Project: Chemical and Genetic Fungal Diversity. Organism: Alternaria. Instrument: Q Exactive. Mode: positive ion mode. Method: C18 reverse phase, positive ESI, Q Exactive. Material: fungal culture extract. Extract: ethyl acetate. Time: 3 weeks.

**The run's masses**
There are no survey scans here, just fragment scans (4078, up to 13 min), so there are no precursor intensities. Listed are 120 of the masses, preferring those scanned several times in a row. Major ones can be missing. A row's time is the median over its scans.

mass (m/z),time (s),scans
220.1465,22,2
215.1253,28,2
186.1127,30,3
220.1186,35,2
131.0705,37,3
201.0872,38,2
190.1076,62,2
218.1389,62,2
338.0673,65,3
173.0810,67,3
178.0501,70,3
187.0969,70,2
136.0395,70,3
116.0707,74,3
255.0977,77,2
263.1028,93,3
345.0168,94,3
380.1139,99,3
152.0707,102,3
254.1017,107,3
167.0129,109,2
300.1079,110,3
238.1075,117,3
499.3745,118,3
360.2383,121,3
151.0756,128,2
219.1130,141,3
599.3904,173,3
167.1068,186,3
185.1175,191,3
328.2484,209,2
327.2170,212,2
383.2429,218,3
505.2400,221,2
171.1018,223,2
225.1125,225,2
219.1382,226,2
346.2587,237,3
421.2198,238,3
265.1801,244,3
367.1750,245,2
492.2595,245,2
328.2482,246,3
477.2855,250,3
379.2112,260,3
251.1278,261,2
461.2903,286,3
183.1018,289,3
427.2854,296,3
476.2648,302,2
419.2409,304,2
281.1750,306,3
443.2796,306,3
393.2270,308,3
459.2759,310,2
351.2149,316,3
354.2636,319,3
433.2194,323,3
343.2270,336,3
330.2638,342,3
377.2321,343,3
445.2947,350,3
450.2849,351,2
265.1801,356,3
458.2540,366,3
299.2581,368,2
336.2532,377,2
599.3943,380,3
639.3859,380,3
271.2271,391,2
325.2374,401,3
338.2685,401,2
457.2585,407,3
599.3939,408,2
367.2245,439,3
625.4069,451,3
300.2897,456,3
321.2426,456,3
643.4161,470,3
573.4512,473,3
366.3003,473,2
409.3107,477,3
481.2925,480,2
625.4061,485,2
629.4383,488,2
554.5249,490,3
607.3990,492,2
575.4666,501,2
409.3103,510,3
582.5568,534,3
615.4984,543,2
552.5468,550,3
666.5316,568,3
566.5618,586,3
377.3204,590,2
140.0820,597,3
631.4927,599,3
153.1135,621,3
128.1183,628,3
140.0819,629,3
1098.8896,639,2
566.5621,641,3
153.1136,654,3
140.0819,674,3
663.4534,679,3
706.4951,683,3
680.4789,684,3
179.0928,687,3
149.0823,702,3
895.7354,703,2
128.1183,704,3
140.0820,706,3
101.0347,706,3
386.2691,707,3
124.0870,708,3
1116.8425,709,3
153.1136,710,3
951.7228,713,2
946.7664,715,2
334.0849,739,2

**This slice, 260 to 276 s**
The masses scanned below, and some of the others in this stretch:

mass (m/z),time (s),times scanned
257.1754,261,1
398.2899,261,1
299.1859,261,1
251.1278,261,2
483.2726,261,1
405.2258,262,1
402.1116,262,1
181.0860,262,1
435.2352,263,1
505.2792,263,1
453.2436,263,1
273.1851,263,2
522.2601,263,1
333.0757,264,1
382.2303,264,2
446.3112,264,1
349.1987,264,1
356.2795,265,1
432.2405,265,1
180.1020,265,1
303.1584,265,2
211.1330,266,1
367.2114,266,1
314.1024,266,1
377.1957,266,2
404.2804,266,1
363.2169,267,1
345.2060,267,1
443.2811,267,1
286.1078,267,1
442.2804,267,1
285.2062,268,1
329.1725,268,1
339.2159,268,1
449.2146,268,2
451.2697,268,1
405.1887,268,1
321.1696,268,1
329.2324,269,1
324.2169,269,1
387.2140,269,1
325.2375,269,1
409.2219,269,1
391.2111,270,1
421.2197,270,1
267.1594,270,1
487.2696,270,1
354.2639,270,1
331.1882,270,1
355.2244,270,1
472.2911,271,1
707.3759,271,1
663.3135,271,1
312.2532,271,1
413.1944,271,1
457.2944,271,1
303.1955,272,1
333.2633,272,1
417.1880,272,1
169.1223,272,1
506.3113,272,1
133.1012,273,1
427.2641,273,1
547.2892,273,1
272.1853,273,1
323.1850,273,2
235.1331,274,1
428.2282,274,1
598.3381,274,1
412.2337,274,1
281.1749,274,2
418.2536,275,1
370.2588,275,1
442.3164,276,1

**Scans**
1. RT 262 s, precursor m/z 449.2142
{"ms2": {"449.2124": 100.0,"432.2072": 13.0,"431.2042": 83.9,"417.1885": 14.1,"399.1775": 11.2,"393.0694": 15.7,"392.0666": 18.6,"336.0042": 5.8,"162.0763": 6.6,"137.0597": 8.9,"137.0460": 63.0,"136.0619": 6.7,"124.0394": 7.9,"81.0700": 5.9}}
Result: C22H34NaO8+; most likely C22H34O8 as [M+Na]+. No structure assigned.
Annotated peaks:
81.0700 C6H9+
137.0597 C8H9O2+
417.1885 C21H30NaO7+ (CH4O lost)
431.2042 C22H32NaO7+ (H2O lost)
449.2124 C22H34NaO8+ precursor

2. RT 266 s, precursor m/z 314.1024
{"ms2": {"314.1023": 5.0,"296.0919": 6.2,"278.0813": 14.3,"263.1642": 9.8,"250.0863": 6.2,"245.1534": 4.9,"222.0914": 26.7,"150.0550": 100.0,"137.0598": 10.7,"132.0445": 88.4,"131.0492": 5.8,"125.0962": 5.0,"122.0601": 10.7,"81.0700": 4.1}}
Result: C17H16NO5+; most likely C17H15NO5 as [M+H]+. No structure assigned.
Annotated peaks:
81.0700 C6H9+
122.0601 C7H8NO+
131.0492 C9H7O+
132.0445 C8H6NO+
137.0598 C8H9O2+
150.0550 C8H8NO2+
222.0914 C15H12NO+ (C2H4O4 lost)
250.0863 C16H12NO2+ (CH2O2 + H2O lost)
278.0813 C17H12NO3+ (2 H2O lost)
296.0919 C17H14NO4+ (H2O lost)
314.1023 C17H16NO5+ precursor

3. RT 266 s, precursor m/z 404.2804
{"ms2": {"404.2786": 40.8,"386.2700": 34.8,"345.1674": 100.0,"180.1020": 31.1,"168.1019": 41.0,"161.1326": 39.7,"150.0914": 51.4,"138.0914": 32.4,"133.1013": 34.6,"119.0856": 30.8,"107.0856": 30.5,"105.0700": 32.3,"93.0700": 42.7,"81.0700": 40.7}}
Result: The ion is C24H38NO4+.
Annotated peaks:
81.0700 C6H9+
93.0700 C7H9+
105.0700 C8H9+
107.0856 C8H11+
119.0856 C9H11+
138.0914 C8H12NO+
150.0914 C9H12NO+
161.1326 C12H17+
168.1019 C9H14NO2+
180.1020 C10H14NO2+
386.2700 C24H36NO3+ (H2O lost)
404.2786 C24H38NO4+ precursor

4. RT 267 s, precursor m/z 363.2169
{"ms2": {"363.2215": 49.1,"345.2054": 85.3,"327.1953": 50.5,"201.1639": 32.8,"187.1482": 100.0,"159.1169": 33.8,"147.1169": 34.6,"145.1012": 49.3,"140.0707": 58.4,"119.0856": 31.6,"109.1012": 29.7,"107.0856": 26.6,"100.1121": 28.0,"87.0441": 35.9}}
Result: C21H31O5+; most likely C21H30O5 as [M+H]+. No structure assigned.
Annotated peaks:
87.0441 C4H7O2+
107.0856 C8H11+
109.1012 C8H13+
119.0856 C9H11+
145.1012 C11H13+
147.1169 C11H15+
159.1169 C12H15+
187.1482 C14H19+
201.1639 C15H21+
327.1953 C21H27O3+ (2 H2O lost)
345.2054 C21H29O4+ (H2O lost)

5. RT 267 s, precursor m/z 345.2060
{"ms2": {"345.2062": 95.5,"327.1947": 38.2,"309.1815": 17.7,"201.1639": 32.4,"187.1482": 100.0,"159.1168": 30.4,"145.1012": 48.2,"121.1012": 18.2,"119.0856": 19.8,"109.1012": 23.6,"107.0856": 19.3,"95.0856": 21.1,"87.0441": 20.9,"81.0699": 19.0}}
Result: Level 4: C21H29O4+.
Annotated peaks:
81.0699 C6H9+
87.0441 C4H7O2+
95.0856 C7H11+
107.0856 C8H11+
109.1012 C8H13+
119.0856 C9H11+
145.1012 C11H13+
159.1168 C12H15+
187.1482 C14H19+
201.1639 C15H21+
327.1947 C21H27O3+ (H2O lost)
345.2062 C21H29O4+ precursor

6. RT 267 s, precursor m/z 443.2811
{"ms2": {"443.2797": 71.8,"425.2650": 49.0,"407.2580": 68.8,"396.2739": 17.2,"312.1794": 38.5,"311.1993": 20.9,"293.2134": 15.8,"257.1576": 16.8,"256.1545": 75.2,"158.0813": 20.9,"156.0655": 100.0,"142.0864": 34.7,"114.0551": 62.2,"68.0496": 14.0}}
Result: By mass alone: 158.0813 C7H12NO3+, 156.0655 C7H10NO3+, 142.0864 C7H12NO2+, 114.0551 C5H8NO2+, 68.0496 C4H6N+.

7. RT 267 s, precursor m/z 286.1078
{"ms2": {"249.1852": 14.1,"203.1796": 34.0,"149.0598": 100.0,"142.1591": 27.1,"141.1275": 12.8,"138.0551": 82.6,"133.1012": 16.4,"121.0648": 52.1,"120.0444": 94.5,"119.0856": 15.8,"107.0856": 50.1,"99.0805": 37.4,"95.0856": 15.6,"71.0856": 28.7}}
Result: C16H16NO4+; most likely C16H15NO4 as [M+H]+. No structure assigned. Likely class: Benzene and substituted derivatives.
Annotated peaks:
95.0856 C7H11+
99.0805 C6H11O+
107.0856 C8H11+
119.0856 C9H11+
120.0444 C7H6NO+
121.0648 C8H9O+
138.0551 C7H8NO2+
149.0598 C9H9O2+

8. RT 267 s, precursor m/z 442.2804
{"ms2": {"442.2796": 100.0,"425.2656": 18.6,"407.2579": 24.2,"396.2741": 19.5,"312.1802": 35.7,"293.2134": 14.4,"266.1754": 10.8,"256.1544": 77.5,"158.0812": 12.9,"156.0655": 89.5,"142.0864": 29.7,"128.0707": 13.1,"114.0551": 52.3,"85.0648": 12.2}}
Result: Tentative composition C23H40NO7+.
Annotated peaks:
85.0648 C5H9O+
114.0551 C5H8NO2+
128.0707 C6H10NO2+
142.0864 C7H12NO2+
156.0655 C7H10NO3+
158.0812 C7H12NO3+
256.1544 C13H22NO4+
266.1754 C15H24NO3+
293.2134 C21H27N+•
312.1802 C16H26NO5+
396.2741 C22H38NO5+ (CH2O2 lost)
442.2796 C23H40NO7+ precursor

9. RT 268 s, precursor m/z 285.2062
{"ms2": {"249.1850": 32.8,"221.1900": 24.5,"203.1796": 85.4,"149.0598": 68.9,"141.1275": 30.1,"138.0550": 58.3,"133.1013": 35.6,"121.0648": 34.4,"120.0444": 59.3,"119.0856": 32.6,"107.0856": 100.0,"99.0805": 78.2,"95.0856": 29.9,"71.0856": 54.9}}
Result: C16H29O4+; most likely C16H28O4 as [M+H]+. No structure assigned.
Annotated peaks:
71.0856 C5H11+
95.0856 C7H11+
99.0805 C6H11O+
107.0856 C8H11+
119.0856 C9H11+
121.0648 C8H9O+
141.1275 C9H17O+
149.0598 C9H9O2+
203.1796 C15H23+
221.1900 C15H25O+ (CH2O2 + H2O lost)
249.1850 C16H25O2+ (2 H2O lost)

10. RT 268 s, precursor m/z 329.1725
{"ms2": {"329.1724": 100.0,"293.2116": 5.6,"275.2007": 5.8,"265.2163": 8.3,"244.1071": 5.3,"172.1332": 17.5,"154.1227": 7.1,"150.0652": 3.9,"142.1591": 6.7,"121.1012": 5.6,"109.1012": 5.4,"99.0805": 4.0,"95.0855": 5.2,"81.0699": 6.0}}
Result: C18H26NaO4+; most likely C18H26O4 as [M+Na]+. No structure assigned. This scan alone may not settle the call.
Annotated peaks:
81.0699 C6H9+
95.0855 C7H11+
99.0805 C6H11O+
109.1012 C8H13+
244.1071 C13H17NaO3+•
329.1724 C18H26NaO4+ precursor

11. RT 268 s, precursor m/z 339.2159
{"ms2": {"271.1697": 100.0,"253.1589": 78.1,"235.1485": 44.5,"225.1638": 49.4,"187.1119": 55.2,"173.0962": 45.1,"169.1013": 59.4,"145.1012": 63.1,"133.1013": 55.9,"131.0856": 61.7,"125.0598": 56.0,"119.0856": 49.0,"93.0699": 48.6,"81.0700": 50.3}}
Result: Tentative composition C19H31O5+.
Annotated peaks:
81.0700 C6H9+
93.0699 C7H9+
119.0856 C9H11+
125.0598 C7H9O2+
131.0856 C10H11+
145.1012 C11H13+
169.1013 C13H13+
173.0962 C12H13O+
225.1638 C17H21+
235.1485 C18H19+
253.1589 C18H21O+
271.1697 C18H23O2+

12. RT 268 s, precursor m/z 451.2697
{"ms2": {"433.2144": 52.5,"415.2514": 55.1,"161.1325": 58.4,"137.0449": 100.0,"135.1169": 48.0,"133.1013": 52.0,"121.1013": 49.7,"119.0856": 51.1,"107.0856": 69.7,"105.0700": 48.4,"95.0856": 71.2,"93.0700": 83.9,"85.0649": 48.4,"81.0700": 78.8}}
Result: C25H39O7+; most likely C25H38O7 as [M+H]+. No structure assigned.
Annotated peaks:
81.0700 C6H9+
85.0649 C5H9O+
93.0700 C7H9+
95.0856 C7H11+
105.0700 C8H9+
107.0856 C8H11+
119.0856 C9H11+
135.1169 C10H15+
137.0449 C4H9O5+
161.1325 C12H17+

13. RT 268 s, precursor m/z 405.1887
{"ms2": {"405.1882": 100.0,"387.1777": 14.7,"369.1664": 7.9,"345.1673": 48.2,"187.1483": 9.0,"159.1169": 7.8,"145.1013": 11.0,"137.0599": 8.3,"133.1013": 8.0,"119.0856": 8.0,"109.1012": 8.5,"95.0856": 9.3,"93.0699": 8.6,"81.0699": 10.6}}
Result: C20H30NaO7+; most likely C20H30O7 as [M+Na]+. No structure assigned.
Annotated peaks:
81.0699 C6H9+
93.0699 C7H9+
95.0856 C7H11+
109.1012 C8H13+
119.0856 C9H11+
137.0599 C8H9O2+
145.1013 C11H13+
159.1169 C12H15+
187.1483 C14H19+
345.1673 C18H26NaO5+ (C2H4O2 lost)
387.1777 C20H28NaO6+ (H2O lost)
405.1882 C20H30NaO7+ precursor

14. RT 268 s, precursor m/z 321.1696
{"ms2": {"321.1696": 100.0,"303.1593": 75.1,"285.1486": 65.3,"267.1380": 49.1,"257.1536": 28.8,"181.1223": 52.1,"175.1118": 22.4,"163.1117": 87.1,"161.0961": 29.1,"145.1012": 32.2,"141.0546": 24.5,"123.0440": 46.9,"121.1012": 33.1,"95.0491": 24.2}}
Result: C18H25O5+; most likely C18H24O5 as [M+H]+. No structure assigned.
Annotated peaks:
95.0491 C6H7O+
123.0440 C7H7O2+
141.0546 C7H9O3+
145.1012 C11H13+
161.0961 C11H13O+
163.1117 C11H15O+
175.1118 C12H15O+
181.1223 C11H17O2+
257.1536 C17H21O2+ (CH2O2 + H2O lost)
267.1380 C18H19O2+ (3 H2O lost)
285.1486 C18H21O3+ (2 H2O lost)
303.1593 C18H23O4+ (H2O lost)
321.1696 C18H25O5+ precursor
Chance of each structure for C18H24O5 [M+H]+:
CC12CCC3C(CCC4(O)C(O)C(=O)C=CC34O)C1CCC2=O, p=0.04
Tricycloalternarene L, CC(CCC(=O)O)C1=CCC2(C)OC3=C(CC12)C(=O)CCC3O, p=0.03
Tricycloalternarene a, CC(CCC(=O)O)C1=CCC2(C)OC3=C(CC12)C(=O)C(O)CC3, p=0.03
something else, p=0.90

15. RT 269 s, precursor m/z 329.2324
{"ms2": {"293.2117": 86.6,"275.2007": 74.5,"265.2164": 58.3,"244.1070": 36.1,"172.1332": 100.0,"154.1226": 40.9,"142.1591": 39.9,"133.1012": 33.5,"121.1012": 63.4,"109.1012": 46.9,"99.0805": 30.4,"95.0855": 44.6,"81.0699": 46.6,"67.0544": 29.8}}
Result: The ion is C18H33O5+.
Annotated peaks:
67.0544 C5H7+
81.0699 C6H9+
95.0855 C7H11+
99.0805 C6H11O+
109.1012 C8H13+
265.2164 C17H29O2+ (CH2O2 + H2O lost)
275.2007 C18H27O2+ (3 H2O lost)
293.2117 C18H29O3+ (2 H2O lost)

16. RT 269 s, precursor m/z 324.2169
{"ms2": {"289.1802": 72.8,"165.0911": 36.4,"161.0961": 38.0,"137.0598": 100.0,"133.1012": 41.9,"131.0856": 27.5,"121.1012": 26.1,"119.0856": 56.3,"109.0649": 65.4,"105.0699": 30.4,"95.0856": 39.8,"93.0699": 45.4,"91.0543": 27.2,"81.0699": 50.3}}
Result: Comes out with scan 10, and the two masses fit one molecule, C18H26O4, as [M+Na]+ there and [M+NH4]+ here. The ion is then C18H30NO4+.
Annotated peaks:
81.0699 C6H9+
91.0543 C7H7+
93.0699 C7H9+
95.0856 C7H11+
105.0699 C8H9+
109.0649 C7H9O+
119.0856 C9H11+
131.0856 C10H11+
137.0598 C8H9O2+
161.0961 C11H13O+
165.0911 C10H13O2+
289.1802 C18H25O3+ (H2O + NH3 lost)

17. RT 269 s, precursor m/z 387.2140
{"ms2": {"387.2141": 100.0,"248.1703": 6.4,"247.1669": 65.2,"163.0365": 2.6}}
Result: C21H32NaO5+; most likely C21H32O5 as [M+Na]+. No structure assigned.
Annotated peaks:
247.1669 C14H24NaO2+
387.2141 C21H32NaO5+ precursor
Chance of each structure for C21H32O5 [M+Na]+:
Talarolutin B, CC1CC(=O)C2=C(O1)OC1(C)CCC3C(C)(C)C(O)CC(O)C3(C)C1C2, p=0.22
Tricycloalternarene 6a, CC(CCC(O)C(C)(C)O)C1=CCC2(C)OC3=C(CC12)C(=O)CCC3O, p=0.11
Tricycloalternarene E, CC(CO)CCCC(C)C1=CCC2(C)OC3=C(CC12O)C(=O)C(O)CC3, p=0.11
Tricycloalternarene 6b, CC(CCC(O)C(C)(C)O)C1=CCC2(C)OC3=C(CC12)C(=O)C(O)CC3, p=0.08
something else, p=0.48

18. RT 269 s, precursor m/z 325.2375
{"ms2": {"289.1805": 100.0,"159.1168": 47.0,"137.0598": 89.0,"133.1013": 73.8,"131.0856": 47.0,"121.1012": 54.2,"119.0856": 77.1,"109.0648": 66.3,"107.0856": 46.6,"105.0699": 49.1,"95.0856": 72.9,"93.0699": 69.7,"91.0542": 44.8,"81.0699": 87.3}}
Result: The ion is C19H33O4+.
Annotated peaks:
81.0699 C6H9+
91.0542 C7H7+
93.0699 C7H9+
95.0856 C7H11+
105.0699 C8H9+
107.0856 C8H11+
109.0648 C7H9O+
119.0856 C9H11+
131.0856 C10H11+
137.0598 C8H9O2+
159.1168 C12H15+

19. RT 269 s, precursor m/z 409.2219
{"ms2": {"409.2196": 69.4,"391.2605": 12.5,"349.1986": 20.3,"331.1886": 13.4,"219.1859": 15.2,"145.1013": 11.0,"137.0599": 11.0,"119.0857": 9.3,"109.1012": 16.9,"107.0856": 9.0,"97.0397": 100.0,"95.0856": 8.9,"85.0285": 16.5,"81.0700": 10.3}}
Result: By mass alone: 145.1013 C11H13+, 137.0599 C8H9O2+, 119.0857 C9H11+, 109.1012 C8H13+, 107.0856 C8H11+, 97.0397 C4H5N2O+, 95.0856 C7H11+, 85.0285 C4H5O2+, 81.0700 C6H9+.

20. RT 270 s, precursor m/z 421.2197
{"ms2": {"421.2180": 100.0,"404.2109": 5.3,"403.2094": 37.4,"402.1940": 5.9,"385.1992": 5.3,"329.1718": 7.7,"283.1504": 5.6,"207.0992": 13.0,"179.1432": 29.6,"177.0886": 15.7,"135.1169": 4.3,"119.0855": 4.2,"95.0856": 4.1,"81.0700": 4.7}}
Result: Tentative composition C21H34NaO7+.
Annotated peaks:
81.0700 C6H9+
95.0856 C7H11+
119.0855 C9H11+
135.1169 C10H15+
177.0886 C9H14NaO2+
179.1432 C12H19O+
207.0992 C10H16NaO3+
329.1718 C18H26NaO4+ (C3H8O3 lost)
403.2094 C21H32NaO6+ (H2O lost)
421.2180 C21H34NaO7+ precursor

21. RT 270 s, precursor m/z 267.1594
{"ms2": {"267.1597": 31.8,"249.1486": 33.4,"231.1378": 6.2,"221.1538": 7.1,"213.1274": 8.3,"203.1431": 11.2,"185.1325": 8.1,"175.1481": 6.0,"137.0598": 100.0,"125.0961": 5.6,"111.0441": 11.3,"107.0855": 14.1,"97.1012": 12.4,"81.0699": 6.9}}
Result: The ion is C15H23O4+.
Annotated peaks:
81.0699 C6H9+
97.1012 C7H13+
107.0855 C8H11+
111.0441 C6H7O2+
125.0961 C8H13O+
137.0598 C8H9O2+
175.1481 C13H19+ (C2H4O4 lost)
185.1325 C14H17+
203.1431 C14H19O+ (CH2O2 + H2O lost)
213.1274 C15H17O+ (3 H2O lost)
221.1538 C14H21O2+ (CH2O2 lost)
231.1378 C15H19O2+ (2 H2O lost)
249.1486 C15H21O3+ (H2O lost)
267.1597 C15H23O4+ precursor

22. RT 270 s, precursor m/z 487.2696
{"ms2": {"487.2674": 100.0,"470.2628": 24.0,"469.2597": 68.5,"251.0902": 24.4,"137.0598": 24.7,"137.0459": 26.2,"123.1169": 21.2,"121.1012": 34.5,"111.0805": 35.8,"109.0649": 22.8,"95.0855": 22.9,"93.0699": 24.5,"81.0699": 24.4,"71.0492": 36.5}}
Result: The ion is C28H39O7+.
Annotated peaks:
71.0492 C4H7O+
81.0699 C6H9+
93.0699 C7H9+
95.0855 C7H11+
109.0649 C7H9O+
111.0805 C7H11O+
123.1169 C9H15+
137.0598 C8H9O2+
469.2597 C28H37O6+ (H2O lost)
487.2674 C28H39O7+ precursor

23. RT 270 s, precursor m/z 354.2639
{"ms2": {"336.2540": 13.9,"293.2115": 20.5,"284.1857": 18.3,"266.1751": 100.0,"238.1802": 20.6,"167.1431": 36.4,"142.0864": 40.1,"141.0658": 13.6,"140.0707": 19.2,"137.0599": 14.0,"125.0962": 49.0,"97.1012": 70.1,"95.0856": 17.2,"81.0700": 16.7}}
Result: The ion is C20H36NO4+.
Annotated peaks:
81.0700 C6H9+
95.0856 C7H11+
97.1012 C7H13+
125.0962 C8H13O+
137.0599 C8H9O2+
140.0707 C7H10NO2+
142.0864 C7H12NO2+
167.1431 C11H19O+
238.1802 C14H24NO2+
266.1751 C15H24NO3+ (C5H12O lost)
284.1857 C15H26NO4+ (C5H10 lost)
293.2115 C18H29O3+ (C2H7NO lost)
336.2540 C20H34NO3+ (H2O lost)

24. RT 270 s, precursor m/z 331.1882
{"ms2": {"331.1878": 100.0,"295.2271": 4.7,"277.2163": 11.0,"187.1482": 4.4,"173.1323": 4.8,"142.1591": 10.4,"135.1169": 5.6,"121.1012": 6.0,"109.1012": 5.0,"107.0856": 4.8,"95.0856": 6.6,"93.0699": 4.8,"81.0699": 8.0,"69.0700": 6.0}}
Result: Tentative composition C18H28NaO4+. This scan alone may not settle the call.
Annotated peaks:
69.0700 C5H9+
81.0699 C6H9+
93.0699 C7H9+
95.0856 C7H11+
107.0856 C8H11+
109.1012 C8H13+
135.1169 C10H15+
173.1323 C13H17+
187.1482 C14H19+
331.1878 C18H28NaO4+ precursor

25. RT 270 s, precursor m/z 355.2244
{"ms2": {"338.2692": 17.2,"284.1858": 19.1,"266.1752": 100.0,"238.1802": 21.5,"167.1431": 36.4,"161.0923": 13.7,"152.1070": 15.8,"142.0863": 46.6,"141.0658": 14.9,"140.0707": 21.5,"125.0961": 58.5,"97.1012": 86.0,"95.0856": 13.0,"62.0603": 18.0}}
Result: Tentative composition C18H31N2O5+.
Annotated peaks:
62.0603 C2H8NO+
95.0856 C7H11+
97.1012 C7H13+
125.0961 C8H13O+
140.0707 C7H10NO2+
141.0658 C6H9N2O2+
142.0863 C7H12NO2+
152.1070 C9H14NO+
161.0923 C6H13N2O3+
167.1431 C11H19O+
238.1802 C14H24NO2+
266.1752 C15H24NO3+ (C3H7NO2 lost)
284.1858 C15H26NO4+ (C3H5NO lost)
Chance of each structure for C18H30N2O5 [M+H]+:
CCC(C)C1OC(=O)C(C)NC(=O)CN(C)C(=O)C(C)(C)C(=O)C1C, p=0.19
something else, p=0.81

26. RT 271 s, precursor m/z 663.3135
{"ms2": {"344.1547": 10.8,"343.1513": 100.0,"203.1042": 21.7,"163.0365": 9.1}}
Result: Elutes with scan 14, and the two masses fit one molecule, C18H24O5, as [M+H]+ there and [2M+Na]+ here. The ion is then C36H48NaO10+.
Annotated peaks:
163.0365 C7H8NaO3+
203.1042 C11H16NaO2+
343.1513 C18H24NaO5+

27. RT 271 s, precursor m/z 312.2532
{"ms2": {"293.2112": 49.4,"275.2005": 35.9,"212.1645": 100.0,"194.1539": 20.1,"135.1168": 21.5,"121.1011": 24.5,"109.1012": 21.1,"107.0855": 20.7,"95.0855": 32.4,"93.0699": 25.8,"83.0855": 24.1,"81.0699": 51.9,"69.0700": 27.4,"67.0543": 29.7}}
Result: The ion is C18H34NO3+.
Annotated peaks:
67.0543 C5H7+
69.0700 C5H9+
81.0699 C6H9+
83.0855 C6H11+
93.0699 C7H9+
95.0855 C7H11+
107.0855 C8H11+
109.1012 C8H13+
135.1168 C10H15+
194.1539 C12H20NO+
212.1645 C12H22NO2+

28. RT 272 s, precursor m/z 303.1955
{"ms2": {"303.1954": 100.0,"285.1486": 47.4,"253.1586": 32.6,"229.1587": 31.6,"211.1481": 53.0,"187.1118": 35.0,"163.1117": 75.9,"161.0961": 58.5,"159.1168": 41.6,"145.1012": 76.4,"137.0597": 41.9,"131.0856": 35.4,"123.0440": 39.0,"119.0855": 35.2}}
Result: The ion is C19H27O3+.
Annotated peaks:
119.0855 C9H11+
123.0440 C7H7O2+
131.0856 C10H11+
137.0597 C8H9O2+
145.1012 C11H13+
159.1168 C12H15+
161.0961 C11H13O+
163.1117 C11H15O+
187.1118 C13H15O+
211.1481 C16H19+ (C3H8O3 lost)
229.1587 C16H21O+ (C3H6O2 lost)
253.1586 C18H21O+
303.1954 C19H27O3+ precursor

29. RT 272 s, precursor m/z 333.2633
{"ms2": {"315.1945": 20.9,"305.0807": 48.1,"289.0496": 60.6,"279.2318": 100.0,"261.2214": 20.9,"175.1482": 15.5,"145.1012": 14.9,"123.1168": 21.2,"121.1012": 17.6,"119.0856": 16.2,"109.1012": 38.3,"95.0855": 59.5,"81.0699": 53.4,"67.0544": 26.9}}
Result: C18H37O5+; most likely C18H36O5 as [M+H]+. No structure assigned. Likely class: Fatty Acyls.
Annotated peaks:
67.0544 C5H7+
81.0699 C6H9+
95.0855 C7H11+
109.1012 C8H13+
119.0856 C9H11+
123.1168 C9H15+
145.1012 C11H13+
175.1482 C13H19+
261.2214 C18H29O+
279.2318 C18H31O2+ (3 H2O lost)

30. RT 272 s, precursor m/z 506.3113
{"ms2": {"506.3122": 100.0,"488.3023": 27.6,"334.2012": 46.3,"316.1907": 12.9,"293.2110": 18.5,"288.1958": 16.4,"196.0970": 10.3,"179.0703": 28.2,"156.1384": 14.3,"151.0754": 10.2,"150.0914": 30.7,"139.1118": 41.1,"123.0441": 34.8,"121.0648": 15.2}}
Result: C28H44NO7+; most likely C28H43NO7 as [M+H]+. No structure assigned.
Annotated peaks:
121.0648 C8H9O+
123.0441 C7H7O2+
139.1118 C9H15O+
150.0914 C9H12NO+
151.0754 C9H11O2+
156.1384 C9H18NO+
179.0703 C10H11O3+
196.0970 C10H14NO3+
288.1958 C18H26NO2+
293.2110 C18H29O3+
316.1907 C19H26NO3+
334.2012 C19H28NO4+
488.3023 C28H42NO6+ (H2O lost)
506.3122 C28H44NO7+ precursor

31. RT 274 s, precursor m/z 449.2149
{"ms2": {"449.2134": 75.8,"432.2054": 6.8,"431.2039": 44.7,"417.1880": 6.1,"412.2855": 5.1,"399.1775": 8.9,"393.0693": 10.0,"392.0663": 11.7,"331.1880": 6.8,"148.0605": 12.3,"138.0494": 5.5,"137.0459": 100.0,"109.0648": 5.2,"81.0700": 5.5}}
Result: C22H34NaO8+; most likely C22H34O8 as [M+Na]+. No structure assigned.

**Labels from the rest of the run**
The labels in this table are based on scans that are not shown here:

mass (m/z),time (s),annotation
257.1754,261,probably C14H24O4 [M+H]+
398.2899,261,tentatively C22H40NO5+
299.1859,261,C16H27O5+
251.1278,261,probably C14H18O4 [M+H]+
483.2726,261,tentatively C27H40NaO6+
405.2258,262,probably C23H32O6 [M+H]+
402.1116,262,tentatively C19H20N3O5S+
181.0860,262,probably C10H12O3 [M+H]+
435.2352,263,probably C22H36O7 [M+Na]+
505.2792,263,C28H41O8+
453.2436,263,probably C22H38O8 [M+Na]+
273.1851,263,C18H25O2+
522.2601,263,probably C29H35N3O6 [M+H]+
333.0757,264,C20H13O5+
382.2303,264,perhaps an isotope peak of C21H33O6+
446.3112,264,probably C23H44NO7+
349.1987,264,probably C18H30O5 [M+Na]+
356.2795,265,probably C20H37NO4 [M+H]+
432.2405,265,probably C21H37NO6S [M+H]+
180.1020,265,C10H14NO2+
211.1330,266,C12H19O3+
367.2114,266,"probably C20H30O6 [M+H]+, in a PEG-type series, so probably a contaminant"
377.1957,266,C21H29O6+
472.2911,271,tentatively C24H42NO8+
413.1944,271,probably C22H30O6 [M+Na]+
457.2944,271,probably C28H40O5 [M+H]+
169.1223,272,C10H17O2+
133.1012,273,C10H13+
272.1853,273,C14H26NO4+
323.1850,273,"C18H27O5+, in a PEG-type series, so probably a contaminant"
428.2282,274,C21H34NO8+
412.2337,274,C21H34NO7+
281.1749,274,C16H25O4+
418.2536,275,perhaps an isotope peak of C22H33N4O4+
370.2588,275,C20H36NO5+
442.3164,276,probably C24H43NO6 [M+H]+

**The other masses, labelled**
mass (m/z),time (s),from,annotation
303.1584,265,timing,probably [M+H-H2O]+ of the molecule that gives 321.1696 (C18H24O5)
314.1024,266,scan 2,probably C17H15NO5 [M+H]+
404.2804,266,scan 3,C24H38NO4+
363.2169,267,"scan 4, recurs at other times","probably C21H30O5 [M+H]+ (perhaps background, or a peak's tail)"
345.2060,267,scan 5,C21H29O4+
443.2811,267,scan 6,unassigned
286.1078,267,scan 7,probably C16H15NO4 [M+H]+
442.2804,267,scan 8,tentatively C23H40NO7+
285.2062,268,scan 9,probably C16H28O4 [M+H]+
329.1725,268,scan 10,probably C18H26O4 [M+Na]+
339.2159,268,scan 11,tentatively C19H31O5+
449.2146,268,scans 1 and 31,probably C22H34O8 [M+Na]+
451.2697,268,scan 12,probably C25H38O7 [M+H]+
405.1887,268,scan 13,probably C20H30O7 [M+Na]+
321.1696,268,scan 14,probably C18H24O5 [M+H]+
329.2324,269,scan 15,C18H33O5+
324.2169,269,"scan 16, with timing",probably [M+NH4]+ of the molecule that gives 329.1725 (C18H26O4)
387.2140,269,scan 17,probably C21H32O5 [M+Na]+
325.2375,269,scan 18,C19H33O4+
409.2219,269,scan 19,unassigned
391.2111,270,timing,probably [M+H]+ of the molecule that gives 413.1944 (C22H30O6)
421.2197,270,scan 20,tentatively C21H34NaO7+
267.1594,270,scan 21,C15H23O4+
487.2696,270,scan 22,C28H39O7+
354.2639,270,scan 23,C20H36NO4+
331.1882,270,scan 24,tentatively C18H28NaO4+
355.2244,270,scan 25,tentatively C18H31N2O5+
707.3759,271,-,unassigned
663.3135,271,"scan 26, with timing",probably [2M+Na]+ of the molecule that gives 321.1696 (C18H24O5)
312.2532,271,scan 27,C18H34NO3+
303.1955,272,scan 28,C19H27O3+
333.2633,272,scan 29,probably C18H36O5 [M+H]+
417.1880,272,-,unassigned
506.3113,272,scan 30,probably C28H43NO7 [M+H]+
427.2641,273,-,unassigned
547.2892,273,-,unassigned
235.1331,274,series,"likely a PEG-type polymer or detergent, one of a series 44.026 Da apart in neutral mass"
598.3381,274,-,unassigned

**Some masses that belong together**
- At 268 s, 2 masses probably come from one molecule, C18H26O4: 329.1725 [M+Na]+ and 324.2169 [M+NH4]+.
- At 268 s, 3 masses probably come from one molecule, C18H24O5: 321.1696 [M+H]+, 303.1584 [M+H-H2O]+ and 663.3135 [2M+Na]+.
- At 271 s, 2 masses probably come from one molecule, C22H30O6: 413.1944 [M+Na]+ and 391.2111 [M+H]+.